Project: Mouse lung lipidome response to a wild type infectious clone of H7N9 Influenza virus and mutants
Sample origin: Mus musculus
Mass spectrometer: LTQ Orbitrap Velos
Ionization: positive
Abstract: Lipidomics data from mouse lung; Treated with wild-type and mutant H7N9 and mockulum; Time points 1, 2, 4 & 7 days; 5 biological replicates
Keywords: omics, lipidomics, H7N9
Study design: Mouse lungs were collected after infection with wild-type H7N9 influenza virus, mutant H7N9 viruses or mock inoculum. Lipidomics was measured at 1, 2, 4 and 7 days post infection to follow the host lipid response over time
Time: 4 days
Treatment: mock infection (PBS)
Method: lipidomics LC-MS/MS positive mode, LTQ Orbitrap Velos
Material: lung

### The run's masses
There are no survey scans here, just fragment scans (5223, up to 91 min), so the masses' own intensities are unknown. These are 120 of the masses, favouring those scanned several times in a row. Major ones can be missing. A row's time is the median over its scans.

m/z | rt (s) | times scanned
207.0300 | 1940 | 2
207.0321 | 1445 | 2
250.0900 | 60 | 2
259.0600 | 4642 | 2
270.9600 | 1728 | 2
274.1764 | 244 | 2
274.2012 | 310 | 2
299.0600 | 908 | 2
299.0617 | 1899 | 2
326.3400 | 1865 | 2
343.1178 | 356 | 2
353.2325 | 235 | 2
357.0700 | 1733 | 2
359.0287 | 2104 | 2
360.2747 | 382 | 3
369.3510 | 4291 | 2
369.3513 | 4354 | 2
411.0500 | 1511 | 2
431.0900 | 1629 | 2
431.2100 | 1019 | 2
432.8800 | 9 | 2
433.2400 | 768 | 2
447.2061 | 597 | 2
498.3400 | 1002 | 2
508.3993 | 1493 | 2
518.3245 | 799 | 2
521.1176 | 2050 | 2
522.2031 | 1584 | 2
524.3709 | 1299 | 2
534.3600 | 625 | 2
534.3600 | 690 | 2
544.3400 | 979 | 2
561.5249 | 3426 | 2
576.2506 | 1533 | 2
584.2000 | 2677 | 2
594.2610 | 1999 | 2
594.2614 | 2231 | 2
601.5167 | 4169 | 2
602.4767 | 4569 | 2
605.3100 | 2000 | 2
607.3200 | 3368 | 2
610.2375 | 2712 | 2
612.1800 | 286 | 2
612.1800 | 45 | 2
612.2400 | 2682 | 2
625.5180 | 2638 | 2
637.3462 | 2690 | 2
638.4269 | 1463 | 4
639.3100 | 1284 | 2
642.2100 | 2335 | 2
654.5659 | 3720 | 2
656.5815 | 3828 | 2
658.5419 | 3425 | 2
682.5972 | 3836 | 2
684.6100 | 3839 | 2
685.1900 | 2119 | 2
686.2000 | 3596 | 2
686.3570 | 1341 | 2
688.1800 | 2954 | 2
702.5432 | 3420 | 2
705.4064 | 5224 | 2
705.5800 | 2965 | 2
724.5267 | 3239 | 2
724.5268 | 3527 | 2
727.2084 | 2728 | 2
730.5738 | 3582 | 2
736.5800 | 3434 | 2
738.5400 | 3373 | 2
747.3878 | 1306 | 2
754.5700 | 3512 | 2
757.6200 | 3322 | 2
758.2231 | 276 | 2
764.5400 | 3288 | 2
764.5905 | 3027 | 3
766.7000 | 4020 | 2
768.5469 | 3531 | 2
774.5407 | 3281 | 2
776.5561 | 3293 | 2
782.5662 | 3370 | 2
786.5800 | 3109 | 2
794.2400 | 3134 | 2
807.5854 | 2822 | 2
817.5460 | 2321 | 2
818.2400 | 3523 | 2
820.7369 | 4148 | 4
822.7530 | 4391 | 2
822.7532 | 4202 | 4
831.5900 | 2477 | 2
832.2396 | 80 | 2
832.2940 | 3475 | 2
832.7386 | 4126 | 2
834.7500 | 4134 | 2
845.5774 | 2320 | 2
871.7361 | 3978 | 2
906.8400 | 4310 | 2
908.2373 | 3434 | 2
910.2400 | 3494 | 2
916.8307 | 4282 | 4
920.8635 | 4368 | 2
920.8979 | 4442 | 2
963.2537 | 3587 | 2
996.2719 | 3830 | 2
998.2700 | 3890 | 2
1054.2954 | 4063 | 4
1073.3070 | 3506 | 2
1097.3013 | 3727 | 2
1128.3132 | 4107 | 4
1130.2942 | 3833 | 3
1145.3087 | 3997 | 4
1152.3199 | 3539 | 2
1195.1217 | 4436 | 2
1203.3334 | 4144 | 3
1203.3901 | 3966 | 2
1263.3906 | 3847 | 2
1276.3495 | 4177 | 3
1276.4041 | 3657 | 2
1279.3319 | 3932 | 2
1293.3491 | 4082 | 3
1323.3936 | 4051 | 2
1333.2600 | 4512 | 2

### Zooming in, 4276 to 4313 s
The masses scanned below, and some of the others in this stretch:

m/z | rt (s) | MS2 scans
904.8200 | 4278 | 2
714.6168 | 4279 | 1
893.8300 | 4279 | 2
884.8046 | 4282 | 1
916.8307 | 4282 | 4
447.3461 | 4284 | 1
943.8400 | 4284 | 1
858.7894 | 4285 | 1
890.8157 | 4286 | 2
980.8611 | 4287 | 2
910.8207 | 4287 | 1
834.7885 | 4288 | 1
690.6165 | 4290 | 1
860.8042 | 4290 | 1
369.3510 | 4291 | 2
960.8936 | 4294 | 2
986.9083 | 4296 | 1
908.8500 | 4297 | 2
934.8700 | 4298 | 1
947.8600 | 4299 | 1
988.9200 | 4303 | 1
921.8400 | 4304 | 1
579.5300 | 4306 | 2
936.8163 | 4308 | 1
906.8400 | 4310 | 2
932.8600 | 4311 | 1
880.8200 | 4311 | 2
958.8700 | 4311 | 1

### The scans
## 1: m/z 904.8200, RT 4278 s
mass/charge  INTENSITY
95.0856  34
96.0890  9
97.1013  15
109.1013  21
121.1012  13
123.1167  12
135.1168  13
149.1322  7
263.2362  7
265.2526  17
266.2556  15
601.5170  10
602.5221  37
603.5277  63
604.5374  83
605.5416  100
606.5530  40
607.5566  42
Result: Composition C57H108NO6+; not identified further. What was isolated is the M+2 isotope of that ion.

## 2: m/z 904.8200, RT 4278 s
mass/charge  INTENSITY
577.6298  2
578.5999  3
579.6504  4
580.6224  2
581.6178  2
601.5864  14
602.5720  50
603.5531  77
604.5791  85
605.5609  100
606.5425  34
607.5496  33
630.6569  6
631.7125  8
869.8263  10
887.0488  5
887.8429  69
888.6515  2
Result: Tentative composition C57H108NO6+. What was isolated is the M+2 isotope of that ion.

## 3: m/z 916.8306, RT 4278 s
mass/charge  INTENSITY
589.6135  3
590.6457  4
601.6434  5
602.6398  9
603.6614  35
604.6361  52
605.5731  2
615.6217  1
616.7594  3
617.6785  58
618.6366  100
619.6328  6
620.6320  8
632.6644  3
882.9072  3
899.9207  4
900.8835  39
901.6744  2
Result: Tentative composition C58H110NO6+. A better scan would help confirm this.

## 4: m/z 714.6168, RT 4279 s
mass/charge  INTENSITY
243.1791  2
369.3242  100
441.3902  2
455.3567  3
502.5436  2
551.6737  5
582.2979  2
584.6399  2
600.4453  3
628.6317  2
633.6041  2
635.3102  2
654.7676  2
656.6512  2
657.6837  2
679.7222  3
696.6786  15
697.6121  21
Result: Tentative composition C49H80NO2+. A better scan would help confirm this. Much of the strong signal is not assigned to this ion.

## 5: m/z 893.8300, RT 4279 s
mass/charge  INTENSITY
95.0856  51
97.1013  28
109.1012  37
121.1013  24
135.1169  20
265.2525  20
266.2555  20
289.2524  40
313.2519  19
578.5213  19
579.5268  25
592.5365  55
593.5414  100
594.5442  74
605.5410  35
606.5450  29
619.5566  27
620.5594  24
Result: Tentative composition C55H109N2O6+. This ion alone may not settle the call. (p = 0.88).
Fragment ions: m/z 95.0856 C7H11+; m/z 97.1013 C7H13+; m/z 109.1012 C8H13+; m/z 121.1013 C9H13+; m/z 135.1169 C10H15+; m/z 265.2525 C18H33O+; m/z 289.2524 C20H33O+; m/z 313.2519 C22H33O+; m/z 594.5442 C37H72NO4+; m/z 605.5410 C38H71NO4+•; m/z 606.5450 C38H72NO4+; m/z 619.5566 C39H73NO4+•; m/z 620.5594 C39H74NO4+

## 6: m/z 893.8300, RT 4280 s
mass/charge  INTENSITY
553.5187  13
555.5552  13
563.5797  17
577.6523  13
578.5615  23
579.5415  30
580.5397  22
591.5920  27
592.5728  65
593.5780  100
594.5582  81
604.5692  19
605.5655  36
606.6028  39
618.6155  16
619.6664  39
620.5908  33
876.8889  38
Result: Composition C55H109N2O6+; not identified further. This ion alone may not settle the call.

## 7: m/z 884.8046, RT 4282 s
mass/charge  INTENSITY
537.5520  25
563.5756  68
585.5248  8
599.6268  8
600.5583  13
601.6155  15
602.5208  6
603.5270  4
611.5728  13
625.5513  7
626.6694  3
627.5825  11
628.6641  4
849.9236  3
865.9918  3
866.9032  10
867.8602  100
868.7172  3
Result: Tentative composition C57H106NO5+.

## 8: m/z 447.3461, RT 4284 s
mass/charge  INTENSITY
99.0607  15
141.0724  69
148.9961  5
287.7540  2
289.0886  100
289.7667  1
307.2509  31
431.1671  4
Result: Tentative composition C28H47O4+. A better scan would help confirm this. Much of the strong signal is not assigned to this ion.

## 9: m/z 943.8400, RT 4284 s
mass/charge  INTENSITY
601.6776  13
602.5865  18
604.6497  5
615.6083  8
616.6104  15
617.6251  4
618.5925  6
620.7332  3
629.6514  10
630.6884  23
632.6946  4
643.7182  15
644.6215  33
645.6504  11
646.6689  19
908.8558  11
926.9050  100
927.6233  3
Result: Tentative composition C59H111N2O6+. This ion alone may not settle the call.

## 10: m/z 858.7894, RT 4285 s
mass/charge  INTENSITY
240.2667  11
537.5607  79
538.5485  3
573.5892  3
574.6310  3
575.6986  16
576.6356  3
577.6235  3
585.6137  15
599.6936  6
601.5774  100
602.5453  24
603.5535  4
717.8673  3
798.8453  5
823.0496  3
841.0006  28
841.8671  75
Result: Tentative composition C55H104NO5+.
Fragment ions: m/z 537.5607 C36H73O2+; m/z 601.5774 C37H77O5+

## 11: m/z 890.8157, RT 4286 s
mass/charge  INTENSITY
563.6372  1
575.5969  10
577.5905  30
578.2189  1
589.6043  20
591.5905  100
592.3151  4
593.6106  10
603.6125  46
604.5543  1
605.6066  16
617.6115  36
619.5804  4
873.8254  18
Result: Composition C56H108NO6+; not identified further. A better scan would help confirm this.

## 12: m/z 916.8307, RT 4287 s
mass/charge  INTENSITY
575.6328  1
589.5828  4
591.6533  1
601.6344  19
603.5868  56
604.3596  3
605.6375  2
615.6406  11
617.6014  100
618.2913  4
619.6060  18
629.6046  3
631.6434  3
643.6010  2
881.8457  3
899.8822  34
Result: Tentative composition C58H110NO6+. Much of the strong signal is not assigned to this ion.

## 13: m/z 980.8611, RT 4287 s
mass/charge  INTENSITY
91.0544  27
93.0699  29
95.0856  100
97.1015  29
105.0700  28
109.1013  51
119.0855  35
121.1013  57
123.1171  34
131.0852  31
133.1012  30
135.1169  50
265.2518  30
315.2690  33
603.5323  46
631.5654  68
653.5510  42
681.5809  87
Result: Level 3: TG 60:6 | C63H110O6 | [M+NH4]+. Only the total of carbons and double bonds is known.
Fragment ions: m/z 91.0544 C7H7+; m/z 93.0699 C7H9+; m/z 95.0856 C7H11+; m/z 97.1015 C7H13+; m/z 105.0700 C8H9+; m/z 109.1013 C8H13+; m/z 119.0855 C9H11+; m/z 121.1013 C9H13+; m/z 123.1171 C9H15+; m/z 131.0852 C10H11+; m/z 133.1012 C10H13+; m/z 135.1169 C10H15+; m/z 265.2518 C18H33O+; m/z 315.2690 C22H35O+; m/z 603.5323 C39H71O4+; m/z 631.5654 C41H75O4+; m/z 653.5510 C43H73O4+; m/z 681.5809 C45H77O4+

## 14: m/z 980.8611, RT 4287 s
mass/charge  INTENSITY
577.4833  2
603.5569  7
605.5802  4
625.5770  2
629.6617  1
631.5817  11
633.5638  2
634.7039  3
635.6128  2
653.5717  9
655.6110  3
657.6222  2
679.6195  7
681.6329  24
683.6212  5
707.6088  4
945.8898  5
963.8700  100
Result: Tentative composition C63H114NO6+.

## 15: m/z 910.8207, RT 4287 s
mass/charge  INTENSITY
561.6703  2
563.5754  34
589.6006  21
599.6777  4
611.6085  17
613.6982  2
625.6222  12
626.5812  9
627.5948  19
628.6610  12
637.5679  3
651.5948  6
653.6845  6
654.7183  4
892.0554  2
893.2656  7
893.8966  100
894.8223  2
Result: Tentative composition C59H108NO5+. A better scan would help confirm this.

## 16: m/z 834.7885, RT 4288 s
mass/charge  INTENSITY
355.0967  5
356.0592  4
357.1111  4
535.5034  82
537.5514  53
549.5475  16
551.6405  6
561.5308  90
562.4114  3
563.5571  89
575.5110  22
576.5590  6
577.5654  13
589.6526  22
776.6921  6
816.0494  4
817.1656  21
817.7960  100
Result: Tentative composition C53H104NO5+.

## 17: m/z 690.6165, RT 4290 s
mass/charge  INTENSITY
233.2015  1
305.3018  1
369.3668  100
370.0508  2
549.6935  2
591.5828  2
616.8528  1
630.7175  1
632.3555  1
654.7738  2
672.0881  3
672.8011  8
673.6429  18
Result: Tentative composition C47H80NO2+. A better scan would help confirm this. Much of the strong signal is not assigned to this ion.

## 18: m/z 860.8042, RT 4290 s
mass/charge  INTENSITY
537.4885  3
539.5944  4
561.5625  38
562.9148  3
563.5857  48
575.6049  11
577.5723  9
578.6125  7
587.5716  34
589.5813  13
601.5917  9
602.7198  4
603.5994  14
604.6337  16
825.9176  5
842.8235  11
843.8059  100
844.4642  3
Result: Tentative composition C55H106NO5+. (p = 0.80). Likely class: Fatty Acyls.
Fragment ions: m/z 561.5625 C38H73O2+; m/z 601.5917 C41H77O2+; m/z 843.8059 C55H105NO4+•

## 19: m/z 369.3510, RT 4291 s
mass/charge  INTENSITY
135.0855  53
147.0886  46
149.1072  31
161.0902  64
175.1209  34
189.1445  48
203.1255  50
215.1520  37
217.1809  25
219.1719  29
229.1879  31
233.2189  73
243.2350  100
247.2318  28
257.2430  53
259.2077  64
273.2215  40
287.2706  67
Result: Composition C27H45+; not identified further. A better scan would help confirm this. Much of the strong signal is not assigned to this ion.

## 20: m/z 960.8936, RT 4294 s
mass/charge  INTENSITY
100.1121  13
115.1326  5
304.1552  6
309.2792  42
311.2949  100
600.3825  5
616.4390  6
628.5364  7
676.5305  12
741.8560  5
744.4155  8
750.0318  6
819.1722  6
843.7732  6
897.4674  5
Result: Ion C61H118NO6+, likely [M+NH4]+ of C61H114O6; structure open. (p = 0.80). Likely class: Glycerolipids.
Fragment ions: m/z 309.2792 C20H37O2+; m/z 311.2949 C20H39O2+

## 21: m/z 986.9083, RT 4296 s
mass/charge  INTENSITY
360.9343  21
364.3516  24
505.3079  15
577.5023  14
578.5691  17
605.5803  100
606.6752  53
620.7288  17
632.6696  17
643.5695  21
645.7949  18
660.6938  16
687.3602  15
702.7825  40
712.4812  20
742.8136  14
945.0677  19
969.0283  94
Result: Tentative composition C63H120NO6+.

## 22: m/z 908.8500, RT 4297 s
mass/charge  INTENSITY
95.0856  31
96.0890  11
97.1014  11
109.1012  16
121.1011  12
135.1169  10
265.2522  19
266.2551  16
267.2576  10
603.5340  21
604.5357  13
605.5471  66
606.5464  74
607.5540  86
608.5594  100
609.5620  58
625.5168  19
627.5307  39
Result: Low-mass fragments fit 135.1169 C10H15+, 121.1011 C9H13+, 109.1012 C8H13+, 97.1014 C7H13+, 95.0856 C7H11+.

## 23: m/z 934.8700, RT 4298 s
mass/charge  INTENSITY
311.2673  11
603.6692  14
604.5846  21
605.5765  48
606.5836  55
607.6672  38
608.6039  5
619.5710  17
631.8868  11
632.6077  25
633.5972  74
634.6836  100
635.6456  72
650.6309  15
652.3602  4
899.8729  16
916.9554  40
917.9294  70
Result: Tentative composition C59H114NO6+. What was isolated is the M+2 isotope of that ion.

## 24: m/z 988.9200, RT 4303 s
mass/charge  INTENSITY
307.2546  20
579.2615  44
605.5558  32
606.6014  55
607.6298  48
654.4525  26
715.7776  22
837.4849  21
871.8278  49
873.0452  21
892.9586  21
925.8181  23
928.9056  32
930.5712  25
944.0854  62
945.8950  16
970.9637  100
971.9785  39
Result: Tentative composition C63H120NO6+. What was isolated is the M+2 isotope of that ion.

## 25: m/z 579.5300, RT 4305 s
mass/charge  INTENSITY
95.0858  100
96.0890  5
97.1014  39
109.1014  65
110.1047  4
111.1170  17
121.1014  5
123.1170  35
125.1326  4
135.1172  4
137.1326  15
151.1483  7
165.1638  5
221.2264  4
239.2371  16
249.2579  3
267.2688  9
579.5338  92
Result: Tentative composition C37H71O4+.
Fragment ions: m/z 95.0858 C7H11+; m/z 97.1014 C7H13+; m/z 109.1014 C8H13+; m/z 111.1170 C8H15+; m/z 121.1014 C9H13+; m/z 123.1170 C9H15+; m/z 125.1326 C9H17+; m/z 137.1326 C10H17+; m/z 151.1483 C11H19+; m/z 165.1638 C12H21+; m/z 239.2371 C16H31O+; m/z 267.2688 C18H35O+; m/z 579.5338 precursor

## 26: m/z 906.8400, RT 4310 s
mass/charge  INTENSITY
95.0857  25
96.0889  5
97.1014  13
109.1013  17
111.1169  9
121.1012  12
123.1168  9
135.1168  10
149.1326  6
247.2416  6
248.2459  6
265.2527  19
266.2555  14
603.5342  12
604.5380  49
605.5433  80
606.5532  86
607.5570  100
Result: Tentative composition C57H110NO6+. What was isolated is the M+2 isotope of that ion.

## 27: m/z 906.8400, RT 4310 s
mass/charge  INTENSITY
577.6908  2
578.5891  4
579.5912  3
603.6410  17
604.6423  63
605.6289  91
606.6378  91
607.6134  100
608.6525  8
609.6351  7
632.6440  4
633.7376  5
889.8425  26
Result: Tentative composition C57H110NO6+. What was isolated is the M+2 isotope of that ion.

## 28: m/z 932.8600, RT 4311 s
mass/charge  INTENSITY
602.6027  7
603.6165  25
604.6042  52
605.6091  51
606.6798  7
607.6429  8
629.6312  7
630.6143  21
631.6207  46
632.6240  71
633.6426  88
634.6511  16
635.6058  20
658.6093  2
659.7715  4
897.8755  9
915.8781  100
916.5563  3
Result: Tentative composition C59H114NO6+. A better scan would help confirm this.

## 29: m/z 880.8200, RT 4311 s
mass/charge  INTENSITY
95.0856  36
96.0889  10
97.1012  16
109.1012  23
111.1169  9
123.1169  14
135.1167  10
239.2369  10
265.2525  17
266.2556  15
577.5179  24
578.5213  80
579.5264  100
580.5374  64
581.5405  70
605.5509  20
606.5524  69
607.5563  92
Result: Low-mass fragments fit 135.1167 C10H15+, 123.1169 C9H15+, 111.1169 C8H15+, 109.1012 C8H13+, 97.1012 C7H13+, 95.0856 C7H11+.

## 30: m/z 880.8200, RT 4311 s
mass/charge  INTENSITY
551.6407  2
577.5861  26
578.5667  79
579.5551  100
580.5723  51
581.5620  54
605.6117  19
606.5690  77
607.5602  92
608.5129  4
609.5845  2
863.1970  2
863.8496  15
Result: Tentative composition C55H108NO6+. What was isolated is the M+2 isotope of that ion.

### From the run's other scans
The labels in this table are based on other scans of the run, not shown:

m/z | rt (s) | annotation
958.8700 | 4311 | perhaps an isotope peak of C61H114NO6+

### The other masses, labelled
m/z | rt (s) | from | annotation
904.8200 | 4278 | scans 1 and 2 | perhaps an isotope peak of C57H108NO6+
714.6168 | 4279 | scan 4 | tentatively C49H80NO2+ (the spectrum may be mixed)
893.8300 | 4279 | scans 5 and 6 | tentatively C55H109N2O6+
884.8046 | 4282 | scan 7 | tentatively C57H106NO5+
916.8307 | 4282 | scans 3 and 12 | tentatively C58H110NO6+
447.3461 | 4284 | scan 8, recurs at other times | tentatively C28H47O4+ (the spectrum may be mixed) (perhaps background, or a peak's tail)
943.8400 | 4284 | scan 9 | tentatively C59H111N2O6+
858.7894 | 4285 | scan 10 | tentatively C55H104NO5+
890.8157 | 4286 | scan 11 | probably C56H108NO6+
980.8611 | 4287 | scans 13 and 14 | TG 60:6, C63H110O6 [M+NH4]+
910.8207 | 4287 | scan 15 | tentatively C59H108NO5+
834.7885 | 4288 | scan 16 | tentatively C53H104NO5+
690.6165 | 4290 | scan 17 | tentatively C47H80NO2+ (the spectrum may be mixed)
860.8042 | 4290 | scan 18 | tentatively C55H106NO5+
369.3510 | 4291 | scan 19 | probably C27H45+ (the spectrum may be mixed)
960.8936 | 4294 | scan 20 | probably C61H114O6 [M+NH4]+
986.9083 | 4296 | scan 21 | tentatively C63H120NO6+
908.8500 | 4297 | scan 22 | not assigned
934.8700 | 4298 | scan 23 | perhaps an isotope peak of C59H114NO6+
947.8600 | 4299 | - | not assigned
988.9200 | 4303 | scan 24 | perhaps an isotope peak of C63H120NO6+
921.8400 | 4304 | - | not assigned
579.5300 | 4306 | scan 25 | tentatively C37H71O4+
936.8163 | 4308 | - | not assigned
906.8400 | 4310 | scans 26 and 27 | perhaps an isotope peak of C57H110NO6+
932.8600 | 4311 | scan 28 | tentatively C59H114NO6+
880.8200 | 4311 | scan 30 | perhaps an isotope peak of C55H108NO6+